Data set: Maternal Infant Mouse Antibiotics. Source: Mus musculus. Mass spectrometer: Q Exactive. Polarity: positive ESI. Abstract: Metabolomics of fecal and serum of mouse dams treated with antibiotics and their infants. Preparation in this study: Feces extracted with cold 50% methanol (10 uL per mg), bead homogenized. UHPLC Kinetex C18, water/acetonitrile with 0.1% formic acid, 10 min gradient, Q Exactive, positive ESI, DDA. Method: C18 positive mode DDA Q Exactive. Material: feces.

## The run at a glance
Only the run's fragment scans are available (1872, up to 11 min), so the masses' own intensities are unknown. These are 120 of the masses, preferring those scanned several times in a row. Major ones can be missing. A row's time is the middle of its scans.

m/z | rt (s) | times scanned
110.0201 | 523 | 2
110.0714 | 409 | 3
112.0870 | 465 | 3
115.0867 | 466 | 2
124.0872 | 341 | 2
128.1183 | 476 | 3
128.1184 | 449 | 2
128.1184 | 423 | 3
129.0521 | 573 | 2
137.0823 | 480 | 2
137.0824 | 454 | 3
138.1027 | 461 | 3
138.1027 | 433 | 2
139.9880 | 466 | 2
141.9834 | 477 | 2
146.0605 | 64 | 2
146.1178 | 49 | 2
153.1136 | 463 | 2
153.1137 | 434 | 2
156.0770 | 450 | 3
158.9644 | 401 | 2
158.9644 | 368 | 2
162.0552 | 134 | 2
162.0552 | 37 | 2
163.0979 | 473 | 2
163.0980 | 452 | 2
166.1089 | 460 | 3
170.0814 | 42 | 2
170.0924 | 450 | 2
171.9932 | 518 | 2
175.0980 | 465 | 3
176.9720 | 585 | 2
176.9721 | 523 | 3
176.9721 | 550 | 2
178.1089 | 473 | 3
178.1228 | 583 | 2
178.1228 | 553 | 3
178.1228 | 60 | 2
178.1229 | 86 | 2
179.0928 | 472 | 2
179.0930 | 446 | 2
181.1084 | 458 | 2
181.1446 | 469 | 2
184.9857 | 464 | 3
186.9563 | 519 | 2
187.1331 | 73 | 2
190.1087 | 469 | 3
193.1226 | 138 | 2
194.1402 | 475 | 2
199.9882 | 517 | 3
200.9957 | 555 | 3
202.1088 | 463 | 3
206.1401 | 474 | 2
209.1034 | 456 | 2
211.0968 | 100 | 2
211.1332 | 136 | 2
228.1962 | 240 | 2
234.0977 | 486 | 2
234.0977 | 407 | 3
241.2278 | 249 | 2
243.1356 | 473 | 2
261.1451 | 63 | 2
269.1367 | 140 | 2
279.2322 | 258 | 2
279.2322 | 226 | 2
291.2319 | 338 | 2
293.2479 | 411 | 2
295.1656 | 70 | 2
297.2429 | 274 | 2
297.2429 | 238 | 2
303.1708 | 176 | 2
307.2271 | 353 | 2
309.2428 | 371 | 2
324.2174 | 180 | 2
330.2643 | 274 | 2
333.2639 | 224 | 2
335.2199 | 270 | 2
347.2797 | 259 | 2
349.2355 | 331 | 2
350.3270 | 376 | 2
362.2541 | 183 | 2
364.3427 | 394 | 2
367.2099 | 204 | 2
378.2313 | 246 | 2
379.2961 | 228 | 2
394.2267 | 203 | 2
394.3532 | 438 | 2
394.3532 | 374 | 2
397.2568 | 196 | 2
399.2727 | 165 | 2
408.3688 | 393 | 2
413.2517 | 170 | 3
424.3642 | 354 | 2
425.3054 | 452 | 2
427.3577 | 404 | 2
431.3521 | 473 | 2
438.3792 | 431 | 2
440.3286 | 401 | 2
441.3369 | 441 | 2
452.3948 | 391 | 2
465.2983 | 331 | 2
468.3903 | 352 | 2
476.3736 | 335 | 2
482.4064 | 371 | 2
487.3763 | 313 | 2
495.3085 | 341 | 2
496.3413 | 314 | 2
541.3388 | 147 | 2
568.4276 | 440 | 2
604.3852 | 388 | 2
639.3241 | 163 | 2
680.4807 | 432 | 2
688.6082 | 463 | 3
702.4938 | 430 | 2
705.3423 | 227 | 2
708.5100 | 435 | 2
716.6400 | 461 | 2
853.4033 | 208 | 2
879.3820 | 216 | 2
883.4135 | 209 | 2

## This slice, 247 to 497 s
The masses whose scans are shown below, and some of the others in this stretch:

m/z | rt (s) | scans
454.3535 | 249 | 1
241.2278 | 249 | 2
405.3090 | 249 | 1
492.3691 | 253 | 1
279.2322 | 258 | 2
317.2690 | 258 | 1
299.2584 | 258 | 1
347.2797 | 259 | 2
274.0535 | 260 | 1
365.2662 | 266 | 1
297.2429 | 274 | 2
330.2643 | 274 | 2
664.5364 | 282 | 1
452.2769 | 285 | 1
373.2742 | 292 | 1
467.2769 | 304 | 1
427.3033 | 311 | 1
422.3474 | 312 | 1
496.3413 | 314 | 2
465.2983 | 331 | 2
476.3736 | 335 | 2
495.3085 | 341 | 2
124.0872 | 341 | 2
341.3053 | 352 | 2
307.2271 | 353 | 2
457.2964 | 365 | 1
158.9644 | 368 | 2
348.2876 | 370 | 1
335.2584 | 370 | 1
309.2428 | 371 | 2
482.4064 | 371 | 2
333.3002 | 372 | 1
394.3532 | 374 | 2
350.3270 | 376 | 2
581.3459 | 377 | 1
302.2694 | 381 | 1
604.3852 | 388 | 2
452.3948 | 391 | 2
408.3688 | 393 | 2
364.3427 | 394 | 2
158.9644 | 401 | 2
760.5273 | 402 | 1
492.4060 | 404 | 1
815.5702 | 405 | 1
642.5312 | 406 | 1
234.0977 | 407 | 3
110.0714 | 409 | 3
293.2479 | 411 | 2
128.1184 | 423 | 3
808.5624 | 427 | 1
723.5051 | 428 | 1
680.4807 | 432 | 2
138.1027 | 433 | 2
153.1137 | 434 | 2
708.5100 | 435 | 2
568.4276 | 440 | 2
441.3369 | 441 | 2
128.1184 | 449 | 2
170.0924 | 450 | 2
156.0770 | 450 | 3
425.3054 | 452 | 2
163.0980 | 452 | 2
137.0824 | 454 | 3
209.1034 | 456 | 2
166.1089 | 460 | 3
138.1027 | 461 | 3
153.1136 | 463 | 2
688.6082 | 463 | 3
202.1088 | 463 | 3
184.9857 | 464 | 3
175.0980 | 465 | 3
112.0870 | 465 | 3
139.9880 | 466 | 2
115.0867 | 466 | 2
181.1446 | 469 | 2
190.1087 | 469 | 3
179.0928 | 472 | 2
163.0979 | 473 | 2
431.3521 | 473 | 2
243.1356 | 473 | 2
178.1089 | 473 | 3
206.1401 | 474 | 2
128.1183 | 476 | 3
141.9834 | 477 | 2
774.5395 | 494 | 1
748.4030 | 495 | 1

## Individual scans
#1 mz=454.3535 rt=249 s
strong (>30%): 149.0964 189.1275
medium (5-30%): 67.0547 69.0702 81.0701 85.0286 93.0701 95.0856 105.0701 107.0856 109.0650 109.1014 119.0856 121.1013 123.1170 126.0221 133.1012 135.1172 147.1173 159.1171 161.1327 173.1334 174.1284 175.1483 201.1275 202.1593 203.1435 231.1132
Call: The ion is best explained as C26H48NO5+.
Peaks: m/z 67.0547 C5H7+; m/z 69.0702 C5H9+; m/z 81.0701 C6H9+; m/z 85.0286 C4H5O2+; m/z 93.0701 C7H9+; m/z 95.0856 C7H11+; m/z 105.0701 C8H9+; m/z 107.0856 C8H11+; m/z 109.0650 C7H9O+; m/z 109.1014 C8H13+; m/z 119.0856 C9H11+; m/z 121.1013 C9H13+; m/z 123.1170 C9H15+; m/z 133.1012 C10H13+; m/z 135.1172 C10H15+; m/z 147.1173 C11H15+; m/z 149.0964 C10H13O+; m/z 159.1171 C12H15+; m/z 161.1327 C12H17+; m/z 173.1334 C13H17+; m/z 174.1284 C12H16N+; m/z 175.1483 C13H19+; m/z 189.1275 C13H17O+; m/z 201.1275 C14H17O+; m/z 202.1593 C14H20N+; m/z 203.1435 C14H19O+

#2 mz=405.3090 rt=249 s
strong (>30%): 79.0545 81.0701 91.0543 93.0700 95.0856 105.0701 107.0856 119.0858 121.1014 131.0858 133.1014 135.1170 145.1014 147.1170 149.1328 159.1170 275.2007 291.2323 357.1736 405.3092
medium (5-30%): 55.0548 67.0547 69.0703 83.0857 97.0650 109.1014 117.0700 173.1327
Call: Likely formula C22H42N2O3 ([M+Na]+, ion C22H42N2NaO3+). This ion alone may not settle the call. Estimated probability 0.91.
Peaks: m/z 55.0548 C4H7+; m/z 67.0547 C5H7+; m/z 69.0703 C5H9+; m/z 79.0545 C6H7+; m/z 81.0701 C6H9+; m/z 83.0857 C6H11+; m/z 91.0543 C7H7+; m/z 93.0700 C7H9+; m/z 95.0856 C7H11+; m/z 97.0650 C6H9O+; m/z 105.0701 C8H9+; m/z 107.0856 C8H11+; m/z 109.1014 C8H13+; m/z 117.0700 C9H9+; m/z 119.0858 C9H11+; m/z 121.1014 C9H13+; m/z 131.0858 C10H11+; m/z 133.1014 C10H13+; m/z 135.1170 C10H15+; m/z 145.1014 C11H13+; m/z 147.1170 C11H15+; m/z 149.1328 C11H17+; m/z 159.1170 C12H15+; m/z 173.1327 C13H17+; m/z 291.2323 C19H31O2+; m/z 405.3092 C22H42N2NaO3+ (precursor)

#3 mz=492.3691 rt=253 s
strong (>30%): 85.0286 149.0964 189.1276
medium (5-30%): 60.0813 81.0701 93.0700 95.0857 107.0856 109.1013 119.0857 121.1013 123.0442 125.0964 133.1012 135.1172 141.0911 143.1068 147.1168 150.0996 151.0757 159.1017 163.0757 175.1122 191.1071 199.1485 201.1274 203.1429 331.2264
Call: [M+H]+ of CAR 22:4;O, C29H49NO5 (rule-based lipid annotation).
Peaks: m/z 60.0813 C3H10N+; m/z 81.0701 C6H9+; m/z 85.0286 C4H5O2+; m/z 93.0700 C7H9+; m/z 95.0857 C7H11+; m/z 107.0856 C8H11+; m/z 109.1013 C8H13+; m/z 119.0857 C9H11+; m/z 121.1013 C9H13+; m/z 123.0442 C7H7O2+; m/z 125.0964 C8H13O+; m/z 133.1012 C10H13+; m/z 135.1172 C10H15+; m/z 141.0911 C8H13O2+; m/z 143.1068 C8H15O2+; m/z 147.1168 C11H15+; m/z 149.0964 C10H13O+; m/z 151.0757 C9H11O2+; m/z 159.1017 C8H15O3+; m/z 163.0757 C10H11O2+; m/z 175.1122 C12H15O+; m/z 189.1276 C13H17O+; m/z 191.1071 C12H15O2+; m/z 199.1485 C15H19+; m/z 201.1274 C14H17O+; m/z 203.1429 C14H19O+; m/z 331.2264 C21H31O3+

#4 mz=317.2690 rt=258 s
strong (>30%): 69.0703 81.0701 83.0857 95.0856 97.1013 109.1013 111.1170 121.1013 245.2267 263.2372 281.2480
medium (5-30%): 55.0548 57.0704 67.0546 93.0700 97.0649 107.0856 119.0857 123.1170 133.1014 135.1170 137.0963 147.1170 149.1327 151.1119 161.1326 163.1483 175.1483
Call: [M+H]+ of C18H36O4; probably 9,10-Dihydroxystearic acid, CCCCCCCCC(O)C(O)CCCCCCCC(=O)O or a near isomer. Estimated probability 0.84. Likely class: Fatty Acyls.
Peaks: m/z 55.0548 C4H7+; m/z 57.0704 C4H9+; m/z 67.0546 C5H7+; m/z 69.0703 C5H9+; m/z 81.0701 C6H9+; m/z 83.0857 C6H11+; m/z 93.0700 C7H9+; m/z 95.0856 C7H11+; m/z 97.0649 C6H9O+; m/z 97.1013 C7H13+; m/z 107.0856 C8H11+; m/z 109.1013 C8H13+; m/z 111.1170 C8H15+; m/z 119.0857 C9H11+; m/z 121.1013 C9H13+; m/z 123.1170 C9H15+; m/z 133.1014 C10H13+; m/z 135.1170 C10H15+; m/z 137.0963 C9H13O+; m/z 147.1170 C11H15+; m/z 149.1327 C11H17+; m/z 151.1119 C10H15O+; m/z 161.1326 C12H17+; m/z 163.1483 C12H19+; m/z 245.2267 C18H29+; m/z 263.2372 C18H31O+; m/z 281.2480 C18H33O2+

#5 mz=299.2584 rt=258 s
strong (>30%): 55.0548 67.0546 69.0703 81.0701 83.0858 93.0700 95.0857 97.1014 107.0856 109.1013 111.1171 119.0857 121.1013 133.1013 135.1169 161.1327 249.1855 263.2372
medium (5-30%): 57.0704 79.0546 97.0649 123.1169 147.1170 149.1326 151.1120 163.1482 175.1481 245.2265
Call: Appears at about the same time as scan 4, and the two masses fit one molecule, C18H36O4, as [M+H]+ there and [M+H-H2O]+ here. So this ion is probably C18H35O3+.
Peaks: m/z 57.0704 C4H9+; m/z 67.0546 C5H7+; m/z 69.0703 C5H9+; m/z 81.0701 C6H9+; m/z 83.0858 C6H11+; m/z 93.0700 C7H9+; m/z 95.0857 C7H11+; m/z 97.0649 C6H9O+; m/z 97.1014 C7H13+; m/z 107.0856 C8H11+; m/z 109.1013 C8H13+; m/z 111.1171 C8H15+; m/z 119.0857 C9H11+; m/z 121.1013 C9H13+; m/z 123.1169 C9H15+; m/z 133.1013 C10H13+; m/z 135.1169 C10H15+; m/z 147.1170 C11H15+; m/z 149.1326 C11H17+; m/z 151.1120 C10H15O+; m/z 161.1327 C12H17+; m/z 163.1482 C12H19+; m/z 245.2265 C18H29+; m/z 263.2372 C18H31O+

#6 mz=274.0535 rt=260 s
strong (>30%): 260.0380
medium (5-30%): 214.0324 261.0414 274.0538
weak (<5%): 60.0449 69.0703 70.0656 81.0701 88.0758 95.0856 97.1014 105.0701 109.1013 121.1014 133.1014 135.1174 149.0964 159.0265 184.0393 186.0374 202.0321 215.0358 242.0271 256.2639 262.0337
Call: Likely formula C14H11NO3S ([M+H]+, ion C14H12NO3S+). Estimated probability 0.95. Likely class: Azoles.
Peaks: m/z 186.0374 C11H8NS+; m/z 214.0324 C12H8NOS+; m/z 260.0380 C13H10NO3S+; m/z 274.0538 C14H12NO3S+ (precursor)

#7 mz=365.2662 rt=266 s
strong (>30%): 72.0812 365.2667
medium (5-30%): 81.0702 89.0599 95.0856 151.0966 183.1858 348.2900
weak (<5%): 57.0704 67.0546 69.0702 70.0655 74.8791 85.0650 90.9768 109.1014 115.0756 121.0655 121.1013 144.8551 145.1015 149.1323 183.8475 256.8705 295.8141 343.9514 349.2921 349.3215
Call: Low-mass fragments fit 151.0966 C6H15O4+, 149.1323 C11H17+, 145.1015 C11H13+, 121.1013 C9H13+, 121.0655 C8H9O+, 115.0756 C6H11O2+, 109.1014 C8H13+, 95.0856 C7H11+, 89.0599 C4H9O2+, 85.0650 C5H9O+, 81.0702 C6H9+, 72.0812 C4H10N+, 70.0655 C4H8N+, 69.0702 C5H9+, 67.0546 C5H7+, 57.0704 C4H9+.

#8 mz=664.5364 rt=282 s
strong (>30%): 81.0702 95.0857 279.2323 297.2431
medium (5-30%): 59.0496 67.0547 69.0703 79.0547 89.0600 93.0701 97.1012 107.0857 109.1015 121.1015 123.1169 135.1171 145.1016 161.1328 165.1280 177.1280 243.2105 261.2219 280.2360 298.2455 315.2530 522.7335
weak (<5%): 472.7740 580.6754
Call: Likely formula C36H70O9 ([M+NH4]+, ion C36H74NO9+). Estimated probability 0.92. Likely class: Fatty Acyls.
Peaks: m/z 59.0496 C3H7O+; m/z 67.0547 C5H7+; m/z 69.0703 C5H9+; m/z 79.0547 C6H7+; m/z 81.0702 C6H9+; m/z 93.0701 C7H9+; m/z 95.0857 C7H11+; m/z 97.1012 C7H13+; m/z 107.0857 C8H11+; m/z 109.1015 C8H13+; m/z 121.1015 C9H13+; m/z 123.1169 C9H15+; m/z 135.1171 C10H15+; m/z 145.1016 C11H13+; m/z 161.1328 C12H17+; m/z 165.1280 C11H17O+; m/z 177.1280 C12H17O+; m/z 243.2105 C18H27+; m/z 261.2219 C18H29O+; m/z 279.2323 C18H31O2+; m/z 297.2431 C18H33O3+; m/z 315.2530 C18H35O4+

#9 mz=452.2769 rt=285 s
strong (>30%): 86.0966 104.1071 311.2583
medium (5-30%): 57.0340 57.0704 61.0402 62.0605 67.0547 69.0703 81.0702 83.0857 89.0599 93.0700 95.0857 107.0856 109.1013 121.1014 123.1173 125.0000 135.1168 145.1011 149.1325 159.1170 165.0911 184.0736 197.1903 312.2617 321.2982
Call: Ion formula C21H43NO7P+; adduct and structure open. Estimated probability 1.00. Likely class: Glycerophospholipids.
Peaks: m/z 57.0340 C3H5O+; m/z 57.0704 C4H9+; m/z 62.0605 C2H8NO+; m/z 67.0547 C5H7+; m/z 69.0703 C5H9+; m/z 81.0702 C6H9+; m/z 83.0857 C6H11+; m/z 86.0966 C5H12N+; m/z 89.0599 C4H9O2+; m/z 93.0700 C7H9+; m/z 95.0857 C7H11+; m/z 104.1071 C5H14NO+; m/z 107.0856 C8H11+; m/z 109.1013 C8H13+; m/z 121.1014 C9H13+; m/z 123.1173 C9H15+; m/z 125.0000 C2H6O4P+; m/z 135.1168 C10H15+; m/z 145.1011 C11H13+; m/z 149.1325 C11H17+; m/z 159.1170 C12H15+; m/z 165.0911 C10H13O2+; m/z 184.0736 C5H15NO4P+; m/z 197.1903 C13H25O+; m/z 311.2583 C19H35O3+

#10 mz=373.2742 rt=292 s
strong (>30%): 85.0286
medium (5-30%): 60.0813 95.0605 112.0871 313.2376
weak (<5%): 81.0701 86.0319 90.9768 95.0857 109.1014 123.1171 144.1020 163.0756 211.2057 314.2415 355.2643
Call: Ion formula C24H37O3+; adduct and structure open. Estimated probability 0.92.
Peaks: m/z 85.0286 C4H5O2+

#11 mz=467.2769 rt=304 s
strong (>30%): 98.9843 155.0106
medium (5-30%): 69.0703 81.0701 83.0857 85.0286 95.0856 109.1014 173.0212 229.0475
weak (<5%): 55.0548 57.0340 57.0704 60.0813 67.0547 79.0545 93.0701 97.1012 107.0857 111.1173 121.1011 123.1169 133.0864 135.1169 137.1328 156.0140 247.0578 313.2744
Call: Ion formula C22H44O8P+; adduct and structure open. Estimated probability 0.99. Likely class: Glycerophospholipids.
Peaks: m/z 67.0547 C5H7+; m/z 69.0703 C5H9+; m/z 81.0701 C6H9+; m/z 83.0857 C6H11+; m/z 85.0286 C4H5O2+; m/z 95.0856 C7H11+; m/z 98.9843 H4O4P+; m/z 109.1014 C8H13+; m/z 155.0106 C3H8O5P+; m/z 173.0212 C3H10O6P+; m/z 229.0475 C6H14O7P+

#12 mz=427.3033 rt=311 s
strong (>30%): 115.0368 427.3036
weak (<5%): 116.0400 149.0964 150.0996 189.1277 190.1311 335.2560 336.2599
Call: Likely formula C22H44O6 ([M+Na]+, ion C22H44NaO6+). Estimated probability 0.98.
Peaks: m/z 115.0368 C3H8NaO3+; m/z 149.0964 C10H13O+; m/z 335.2560 C19H36NaO3+; m/z 427.3036 C22H44NaO6+ (precursor)

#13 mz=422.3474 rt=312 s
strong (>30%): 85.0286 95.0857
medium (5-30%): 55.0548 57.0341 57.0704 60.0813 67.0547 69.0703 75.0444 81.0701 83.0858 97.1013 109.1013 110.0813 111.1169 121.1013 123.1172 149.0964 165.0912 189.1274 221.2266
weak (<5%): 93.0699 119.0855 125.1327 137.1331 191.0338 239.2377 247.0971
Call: Appears at about the same time as scan 12, and the two masses fit one molecule, C22H44O6, as [M+Na]+ there and [M+NH4]+ here. That would make the ion C22H48NO6+.
Peaks: m/z 55.0548 C4H7+; m/z 57.0341 C3H5O+; m/z 57.0704 C4H9+; m/z 67.0547 C5H7+; m/z 69.0703 C5H9+; m/z 75.0444 C3H7O2+; m/z 81.0701 C6H9+; m/z 83.0858 C6H11+; m/z 85.0286 C4H5O2+; m/z 95.0857 C7H11+; m/z 97.1013 C7H13+; m/z 109.1013 C8H13+; m/z 111.1169 C8H15+; m/z 119.0855 C9H11+; m/z 121.1013 C9H13+; m/z 123.1172 C9H15+; m/z 125.1327 C9H17+; m/z 137.1331 C10H17+; m/z 149.0964 C10H13O+; m/z 165.0912 C10H13O2+; m/z 189.1274 C13H17O+; m/z 221.2266 C16H29+

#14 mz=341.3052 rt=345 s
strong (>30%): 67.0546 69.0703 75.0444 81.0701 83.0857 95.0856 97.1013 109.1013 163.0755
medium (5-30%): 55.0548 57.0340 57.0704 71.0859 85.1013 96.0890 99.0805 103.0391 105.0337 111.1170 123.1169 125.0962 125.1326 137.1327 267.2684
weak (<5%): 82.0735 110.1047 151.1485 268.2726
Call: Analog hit: MG 16:1 | [M+H-H2O]+ | delta +30.0470 | +C2H6. Ion formula C21H41O3+. Treat the relationship as a lead only.
Peaks: m/z 55.0548 C4H7+; m/z 57.0340 C3H5O+; m/z 57.0704 C4H9+; m/z 67.0546 C5H7+; m/z 69.0703 C5H9+; m/z 71.0859 C5H11+; m/z 81.0701 C6H9+; m/z 83.0857 C6H11+; m/z 85.1013 C6H13+; m/z 95.0856 C7H11+; m/z 97.1013 C7H13+; m/z 99.0805 C6H11O+; m/z 109.1013 C8H13+; m/z 111.1170 C8H15+; m/z 123.1169 C9H15+; m/z 125.0962 C8H13O+; m/z 125.1326 C9H17+; m/z 137.1327 C10H17+; m/z 151.1485 C11H19+; m/z 267.2684 C18H35O+

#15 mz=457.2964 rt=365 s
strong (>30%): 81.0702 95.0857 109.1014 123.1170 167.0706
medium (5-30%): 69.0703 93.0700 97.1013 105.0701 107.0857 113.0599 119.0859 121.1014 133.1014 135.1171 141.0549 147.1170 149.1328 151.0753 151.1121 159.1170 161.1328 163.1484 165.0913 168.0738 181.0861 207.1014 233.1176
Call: Best ion formula, uncertain: C28H41O5+. Estimated probability 0.78.
Peaks: m/z 69.0703 C5H9+; m/z 81.0702 C6H9+; m/z 93.0700 C7H9+; m/z 95.0857 C7H11+; m/z 97.1013 C7H13+; m/z 105.0701 C8H9+; m/z 107.0857 C8H11+; m/z 109.1014 C8H13+; m/z 113.0599 C6H9O2+; m/z 119.0859 C9H11+; m/z 121.1014 C9H13+; m/z 123.1170 C9H15+; m/z 133.1014 C10H13+; m/z 135.1171 C10H15+; m/z 141.0549 C7H9O3+; m/z 147.1170 C11H15+; m/z 149.1328 C11H17+; m/z 151.0753 C9H11O2+; m/z 151.1121 C10H15O+; m/z 159.1170 C12H15+; m/z 161.1328 C12H17+; m/z 163.1484 C12H19+; m/z 165.0913 C10H13O2+; m/z 167.0706 C9H11O3+; m/z 181.0861 C10H13O3+; m/z 207.1014 C12H15O3+; m/z 233.1176 C14H17O3+

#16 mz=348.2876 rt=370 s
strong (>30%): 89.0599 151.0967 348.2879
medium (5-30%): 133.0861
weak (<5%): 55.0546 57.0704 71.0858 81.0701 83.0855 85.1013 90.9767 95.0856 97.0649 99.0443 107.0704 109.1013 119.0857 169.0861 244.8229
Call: Low-mass fragments fit 151.0967 C6H15O4+, 133.0861 C6H13O3+, 89.0599 C4H9O2+.

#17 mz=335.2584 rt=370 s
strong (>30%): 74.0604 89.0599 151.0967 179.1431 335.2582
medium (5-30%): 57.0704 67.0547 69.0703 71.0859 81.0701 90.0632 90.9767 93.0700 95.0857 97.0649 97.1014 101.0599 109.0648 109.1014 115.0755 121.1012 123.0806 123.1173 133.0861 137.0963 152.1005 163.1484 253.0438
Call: Likely formula C21H34O3 ([M+H]+, ion C21H35O3+). This scan alone may not settle the call. Estimated probability 0.70.
Peaks: m/z 57.0704 C4H9+; m/z 67.0547 C5H7+; m/z 69.0703 C5H9+; m/z 71.0859 C5H11+; m/z 81.0701 C6H9+; m/z 93.0700 C7H9+; m/z 95.0857 C7H11+; m/z 97.0649 C6H9O+; m/z 97.1014 C7H13+; m/z 101.0599 C5H9O2+; m/z 109.0648 C7H9O+; m/z 109.1014 C8H13+; m/z 115.0755 C6H11O2+; m/z 121.1012 C9H13+; m/z 123.0806 C8H11O+; m/z 123.1173 C9H15+; m/z 137.0963 C9H13O+; m/z 163.1484 C12H19+; m/z 179.1431 C12H19O+; m/z 335.2582 C21H35O3+ (precursor)

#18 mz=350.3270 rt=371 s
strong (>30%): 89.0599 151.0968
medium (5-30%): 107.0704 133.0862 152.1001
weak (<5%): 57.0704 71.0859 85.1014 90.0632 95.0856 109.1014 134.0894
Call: Tentatively 2-[2-(2-tridecoxyethoxy)ethoxy]ethanol, CCCCCCCCCCCCCOCCOCCOCCO or a related isomer (C19H40O4, [M+NH4]+). Estimated probability 0.50. Likely class: Organooxygen compounds.
Peaks: m/z 107.0704 C4H11O3+; m/z 151.0968 C6H15O4+

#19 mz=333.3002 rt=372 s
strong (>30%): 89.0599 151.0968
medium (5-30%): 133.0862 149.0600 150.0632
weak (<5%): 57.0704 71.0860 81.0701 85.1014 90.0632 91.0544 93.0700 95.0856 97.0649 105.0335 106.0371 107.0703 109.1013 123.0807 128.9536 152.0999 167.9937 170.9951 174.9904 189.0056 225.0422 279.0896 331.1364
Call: Comes out with scan 18, and the two masses fit one molecule, C19H40O4, as [M+NH4]+ there and [M+H]+ here. Tentatively 2-[2-(2-tridecoxyethoxy)ethoxy]ethanol, CCCCCCCCCCCCCOCCOCCOCCO or a related isomer (C19H40O4, [M+H]+). Estimated probability 0.64. Likely class: Organooxygen compounds.
Peaks: m/z 107.0703 C4H11O3+; m/z 151.0968 C6H15O4+

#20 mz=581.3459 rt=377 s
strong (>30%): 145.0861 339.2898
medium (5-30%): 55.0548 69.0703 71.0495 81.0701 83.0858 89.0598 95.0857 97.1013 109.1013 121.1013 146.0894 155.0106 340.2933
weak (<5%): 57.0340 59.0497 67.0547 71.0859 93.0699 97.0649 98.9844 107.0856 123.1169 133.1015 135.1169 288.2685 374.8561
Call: Likely formula C28H53O10P ([M+H]+, ion C28H54O10P+). Estimated probability 0.94. Likely class: Glycerophospholipids.
Peaks: m/z 55.0548 C4H7+; m/z 57.0340 C3H5O+; m/z 69.0703 C5H9+; m/z 71.0495 C4H7O+; m/z 81.0701 C6H9+; m/z 83.0858 C6H11+; m/z 89.0598 C4H9O2+; m/z 95.0857 C7H11+; m/z 97.1013 C7H13+; m/z 109.1013 C8H13+; m/z 121.1013 C9H13+; m/z 145.0861 C7H13O3+; m/z 155.0106 C3H8O5P+; m/z 339.2898 C21H39O3+

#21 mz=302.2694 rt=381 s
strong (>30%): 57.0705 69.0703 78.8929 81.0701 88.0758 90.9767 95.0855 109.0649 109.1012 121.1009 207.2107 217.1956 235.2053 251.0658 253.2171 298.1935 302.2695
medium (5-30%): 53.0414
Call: Best ion formula, uncertain: C17H36NO3+. Estimated probability 0.55.
Possible structures for C17H32O3 [M+NH4]+ (probability): 0.05 2-Methoxy-6Z-hexadecenoic acid, CCCCCCCCCC=CCCCC(OC)C(=O)O; 0.05 methyl 15-oxohexadecanoate, COC(=O)CCCCCCCCCCCCCC(C)=O; 0.90 none of these
Peaks: m/z 57.0705 C4H9+; m/z 69.0703 C5H9+; m/z 81.0701 C6H9+; m/z 88.0758 C4H10NO+; m/z 95.0855 C7H11+; m/z 109.0649 C7H9O+; m/z 109.1012 C8H13+; m/z 121.1009 C9H13+; m/z 207.2107 C15H27+; m/z 217.1956 C16H25+; m/z 235.2053 C16H27O+; m/z 253.2171 C16H29O2+; m/z 302.2695 C17H36NO3+ (precursor)

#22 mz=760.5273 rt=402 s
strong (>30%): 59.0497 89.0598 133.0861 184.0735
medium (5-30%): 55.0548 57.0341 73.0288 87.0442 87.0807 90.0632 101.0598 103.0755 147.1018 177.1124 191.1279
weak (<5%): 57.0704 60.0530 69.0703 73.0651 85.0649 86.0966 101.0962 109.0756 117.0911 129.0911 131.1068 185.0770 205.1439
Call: Best ion formula, uncertain: C44H75NO7P+. This ion alone may not settle the call. Estimated probability 0.59.
Peaks: m/z 55.0548 C4H7+; m/z 57.0341 C3H5O+; m/z 57.0704 C4H9+; m/z 59.0497 C3H7O+; m/z 73.0288 C3H5O2+; m/z 86.0966 C5H12N+; m/z 87.0442 C4H7O2+; m/z 87.0807 C5H11O+; m/z 101.0598 C5H9O2+; m/z 101.0962 C6H13O+; m/z 103.0755 C5H11O2+; m/z 117.0911 C6H13O2+; m/z 129.0911 C7H13O2+; m/z 147.1018 C7H15O3+; m/z 184.0735 C5H15NO4P+; m/z 191.1279 C9H19O4+

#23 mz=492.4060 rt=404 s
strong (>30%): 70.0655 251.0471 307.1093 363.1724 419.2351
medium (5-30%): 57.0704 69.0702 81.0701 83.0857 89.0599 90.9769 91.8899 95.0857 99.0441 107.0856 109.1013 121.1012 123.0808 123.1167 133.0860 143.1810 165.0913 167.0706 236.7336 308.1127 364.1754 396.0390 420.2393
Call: Best ion formula, uncertain: C30H54NO4+. This scan alone may not settle the call. Some main peaks are unassigned, so the spectrum may be mixed.

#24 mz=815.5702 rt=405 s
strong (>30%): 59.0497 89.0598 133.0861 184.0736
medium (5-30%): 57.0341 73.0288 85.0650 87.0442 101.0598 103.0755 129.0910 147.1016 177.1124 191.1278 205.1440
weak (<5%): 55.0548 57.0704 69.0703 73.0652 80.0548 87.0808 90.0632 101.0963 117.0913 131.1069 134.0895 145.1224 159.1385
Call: Low-mass fragments fit 147.1016 C7H15O3+, 133.0861 C6H13O3+, 129.0910 C7H13O2+, 103.0755 C5H11O2+, 101.0598 C5H9O2+, 89.0598 C4H9O2+, 87.0442 C4H7O2+, 85.0650 C5H9O+, 73.0288 C3H5O2+, 59.0497 C3H7O+, 57.0341 C3H5O+.

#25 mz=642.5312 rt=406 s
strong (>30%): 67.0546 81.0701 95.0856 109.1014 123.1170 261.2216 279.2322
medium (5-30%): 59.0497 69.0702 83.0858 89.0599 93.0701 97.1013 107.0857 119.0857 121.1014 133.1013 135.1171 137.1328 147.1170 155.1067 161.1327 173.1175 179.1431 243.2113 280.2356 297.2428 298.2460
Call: Best ion formula, uncertain: C37H72NO7+. Estimated probability 0.52.
Peaks: m/z 59.0497 C3H7O+; m/z 67.0546 C5H7+; m/z 69.0702 C5H9+; m/z 81.0701 C6H9+; m/z 83.0858 C6H11+; m/z 93.0701 C7H9+; m/z 95.0856 C7H11+; m/z 97.1013 C7H13+; m/z 107.0857 C8H11+; m/z 109.1014 C8H13+; m/z 119.0857 C9H11+; m/z 121.1014 C9H13+; m/z 123.1170 C9H15+; m/z 133.1013 C10H13+; m/z 135.1171 C10H15+; m/z 137.1328 C10H17+; m/z 147.1170 C11H15+; m/z 155.1067 C9H15O2+; m/z 161.1327 C12H17+; m/z 173.1175 C9H17O3+; m/z 179.1431 C12H19O+; m/z 243.2113 C18H27+; m/z 261.2216 C18H29O+; m/z 279.2322 C18H31O2+; m/z 297.2428 C18H33O3+

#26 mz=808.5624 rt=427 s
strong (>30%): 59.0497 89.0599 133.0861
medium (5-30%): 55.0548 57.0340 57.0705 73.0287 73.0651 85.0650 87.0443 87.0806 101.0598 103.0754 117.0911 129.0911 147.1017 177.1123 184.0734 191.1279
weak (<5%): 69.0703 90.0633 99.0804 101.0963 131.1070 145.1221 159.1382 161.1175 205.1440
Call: Low-mass fragments fit 147.1017 C7H15O3+, 133.0861 C6H13O3+, 129.0911 C7H13O2+, 117.0911 C6H13O2+, 103.0754 C5H11O2+, 101.0598 C5H9O2+, 89.0599 C4H9O2+, 87.0806 C5H11O+, 87.0443 C4H7O2+, 85.0650 C5H9O+, 73.0651 C4H9O+, 73.0287 C3H5O2+, 59.0497 C3H7O+, 57.0705 C4H9+, 57.0340 C3H5O+, 55.0548 C4H7+.

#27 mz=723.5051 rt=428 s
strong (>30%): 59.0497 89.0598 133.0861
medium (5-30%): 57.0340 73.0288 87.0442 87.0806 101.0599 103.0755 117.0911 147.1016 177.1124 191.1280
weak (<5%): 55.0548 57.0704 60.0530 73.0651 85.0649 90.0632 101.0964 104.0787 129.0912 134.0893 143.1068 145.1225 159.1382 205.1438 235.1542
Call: Tentative formulas, best first: C41H71O10+, score 0.85. The first would be C41H70O10 as [M+H]+. If C41H71O10+: peaks explained: 235.1542 C11H23O5+, 191.1280 C9H19O4+, 147.1016 C7H15O3+, 145.1225 C8H17O2+, 129.0912 C7H13O2+, 117.0911 C6H13O2+, 103.0755 C5H11O2+, 101.0599 C5H9O2+, 87.0806 C5H11O+, 87.0442 C4H7O2+, 85.0649 C5H9O+, 73.0288 C3H5O2+, 59.0497 C3H7O+, 57.0340 C3H5O+.

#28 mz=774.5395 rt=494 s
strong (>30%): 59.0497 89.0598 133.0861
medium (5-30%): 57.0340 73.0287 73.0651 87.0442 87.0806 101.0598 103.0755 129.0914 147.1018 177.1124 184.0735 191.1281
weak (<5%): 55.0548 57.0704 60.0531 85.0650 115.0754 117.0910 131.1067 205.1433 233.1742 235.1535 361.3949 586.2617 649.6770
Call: Low-mass fragments fit 147.1018 C7H15O3+, 133.0861 C6H13O3+, 129.0914 C7H13O2+, 103.0755 C5H11O2+, 101.0598 C5H9O2+, 89.0598 C4H9O2+, 87.0806 C5H11O+, 87.0442 C4H7O2+, 73.0651 C4H9O+, 73.0287 C3H5O2+, 59.0497 C3H7O+, 57.0340 C3H5O+.

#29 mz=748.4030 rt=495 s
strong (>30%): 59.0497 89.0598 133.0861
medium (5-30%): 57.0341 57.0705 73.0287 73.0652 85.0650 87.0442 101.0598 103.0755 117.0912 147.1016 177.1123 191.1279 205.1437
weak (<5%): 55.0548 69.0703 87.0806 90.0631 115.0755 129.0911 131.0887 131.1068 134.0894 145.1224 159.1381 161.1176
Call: Low-mass fragments fit 147.1016 C7H15O3+, 133.0861 C6H13O3+, 117.0912 C6H13O2+, 103.0755 C5H11O2+, 101.0598 C5H9O2+, 89.0598 C4H9O2+, 87.0442 C4H7O2+, 85.0650 C5H9O+, 73.0652 C4H9O+, 73.0287 C3H5O2+, 59.0497 C3H7O+, 57.0705 C4H9+, 57.0341 C3H5O+. Tentative formulas, best first: C38H58N3O12+, score 0.13.

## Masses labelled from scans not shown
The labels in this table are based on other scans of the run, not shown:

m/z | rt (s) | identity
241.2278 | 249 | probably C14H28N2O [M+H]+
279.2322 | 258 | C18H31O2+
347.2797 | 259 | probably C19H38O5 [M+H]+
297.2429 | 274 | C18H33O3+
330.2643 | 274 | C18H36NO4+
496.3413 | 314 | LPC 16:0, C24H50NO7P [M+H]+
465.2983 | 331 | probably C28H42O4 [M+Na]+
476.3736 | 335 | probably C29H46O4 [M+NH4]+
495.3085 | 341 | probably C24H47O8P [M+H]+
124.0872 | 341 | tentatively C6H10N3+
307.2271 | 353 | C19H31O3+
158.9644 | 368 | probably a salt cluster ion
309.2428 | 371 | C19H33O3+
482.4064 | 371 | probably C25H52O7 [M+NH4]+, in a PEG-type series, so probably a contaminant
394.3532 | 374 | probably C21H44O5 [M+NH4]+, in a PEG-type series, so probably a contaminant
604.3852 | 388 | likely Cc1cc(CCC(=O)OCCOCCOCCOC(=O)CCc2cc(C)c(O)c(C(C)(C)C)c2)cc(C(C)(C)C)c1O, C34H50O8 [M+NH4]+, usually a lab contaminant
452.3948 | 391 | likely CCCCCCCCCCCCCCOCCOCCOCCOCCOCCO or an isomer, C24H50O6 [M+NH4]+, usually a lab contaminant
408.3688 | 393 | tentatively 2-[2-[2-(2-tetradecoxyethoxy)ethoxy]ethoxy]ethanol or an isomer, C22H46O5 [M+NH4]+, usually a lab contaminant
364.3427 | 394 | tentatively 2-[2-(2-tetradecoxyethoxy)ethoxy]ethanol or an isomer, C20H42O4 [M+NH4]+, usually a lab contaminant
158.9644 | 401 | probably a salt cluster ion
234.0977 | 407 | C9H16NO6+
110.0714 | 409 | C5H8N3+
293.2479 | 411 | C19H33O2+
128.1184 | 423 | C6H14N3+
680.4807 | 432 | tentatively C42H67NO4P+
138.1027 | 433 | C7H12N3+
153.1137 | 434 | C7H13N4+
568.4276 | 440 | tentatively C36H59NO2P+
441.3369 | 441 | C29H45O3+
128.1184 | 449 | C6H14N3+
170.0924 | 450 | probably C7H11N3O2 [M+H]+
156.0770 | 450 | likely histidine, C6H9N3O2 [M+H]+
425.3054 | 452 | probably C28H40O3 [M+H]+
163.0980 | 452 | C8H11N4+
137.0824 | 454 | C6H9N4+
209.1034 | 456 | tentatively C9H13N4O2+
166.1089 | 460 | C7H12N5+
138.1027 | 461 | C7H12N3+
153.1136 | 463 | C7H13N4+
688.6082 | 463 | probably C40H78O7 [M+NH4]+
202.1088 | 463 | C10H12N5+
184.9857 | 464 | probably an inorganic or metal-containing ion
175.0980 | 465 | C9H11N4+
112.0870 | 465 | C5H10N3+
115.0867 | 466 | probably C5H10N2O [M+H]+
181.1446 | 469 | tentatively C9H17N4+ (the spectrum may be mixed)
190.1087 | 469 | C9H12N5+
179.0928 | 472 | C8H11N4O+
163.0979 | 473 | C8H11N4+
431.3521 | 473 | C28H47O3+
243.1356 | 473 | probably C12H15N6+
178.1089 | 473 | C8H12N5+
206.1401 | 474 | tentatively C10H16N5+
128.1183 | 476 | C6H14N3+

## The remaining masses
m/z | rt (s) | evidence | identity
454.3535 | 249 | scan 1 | C26H48NO5+
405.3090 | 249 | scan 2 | probably C22H42N2O3 [M+Na]+
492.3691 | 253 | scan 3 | CAR 22:4;O, C29H49NO5 [M+H]+
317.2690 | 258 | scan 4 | likely 9,10-Dihydroxystearic acid or an isomer, C18H36O4 [M+H]+
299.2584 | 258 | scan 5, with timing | probably [M+H-H2O]+ of the molecule that gives 317.2690 (likely 9,10-Dihydroxystearic acid or an isomer)
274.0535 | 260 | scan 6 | probably C14H11NO3S [M+H]+
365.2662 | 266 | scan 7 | unknown
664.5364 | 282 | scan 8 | probably C36H70O9 [M+NH4]+
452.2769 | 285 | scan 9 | C21H43NO7P+
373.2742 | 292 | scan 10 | C24H37O3+
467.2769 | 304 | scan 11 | C22H44O8P+
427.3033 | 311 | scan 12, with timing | probably [M+Na]+ of the molecule that gives 422.3474 (C22H44O6)
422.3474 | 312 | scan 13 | probably C22H44O6 [M+NH4]+
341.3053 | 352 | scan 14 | C21H41O3+
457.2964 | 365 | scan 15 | tentatively C28H41O5+
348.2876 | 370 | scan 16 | unknown
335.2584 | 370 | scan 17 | probably C21H34O3 [M+H]+
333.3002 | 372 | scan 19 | tentatively 2-[2-(2-tridecoxyethoxy)ethoxy]ethanol or an isomer, C19H40O4 [M+H]+, usually a lab contaminant
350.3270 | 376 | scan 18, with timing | probably [M+NH4]+ of the molecule that gives 333.3002 (tentatively 2-[2-(2-tridecoxyethoxy)ethoxy]ethanol or an isomer), usually a lab contaminant
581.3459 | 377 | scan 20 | probably C28H53O10P [M+H]+
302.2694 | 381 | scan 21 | tentatively C17H36NO3+
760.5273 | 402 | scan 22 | tentatively C44H75NO7P+
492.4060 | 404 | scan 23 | tentatively C30H54NO4+ (the spectrum may be mixed)
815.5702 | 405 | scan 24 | unknown
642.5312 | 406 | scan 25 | tentatively C37H72NO7+
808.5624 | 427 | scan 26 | unknown
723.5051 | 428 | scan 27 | unknown
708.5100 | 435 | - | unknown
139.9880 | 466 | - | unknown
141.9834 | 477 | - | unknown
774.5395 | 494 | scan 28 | unknown
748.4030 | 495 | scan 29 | unknown

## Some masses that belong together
- At 258 s, 2 masses probably come from one molecule, likely 9,10-Dihydroxystearic acid or an isomer (C18H36O4): 317.2690 [M+H]+ and 299.2584 [M+H-H2O]+.
- At 312 s, 2 masses probably come from one molecule, C22H44O6: 422.3474 [M+NH4]+ and 427.3033 [M+Na]+.
- At 372 s, 2 masses probably come from one molecule, tentatively 2-[2-(2-tridecoxyethoxy)ethoxy]ethanol or an isomer (C19H40O4), usually a lab contaminant: 333.3002 [M+H]+ and 350.3270 [M+NH4]+.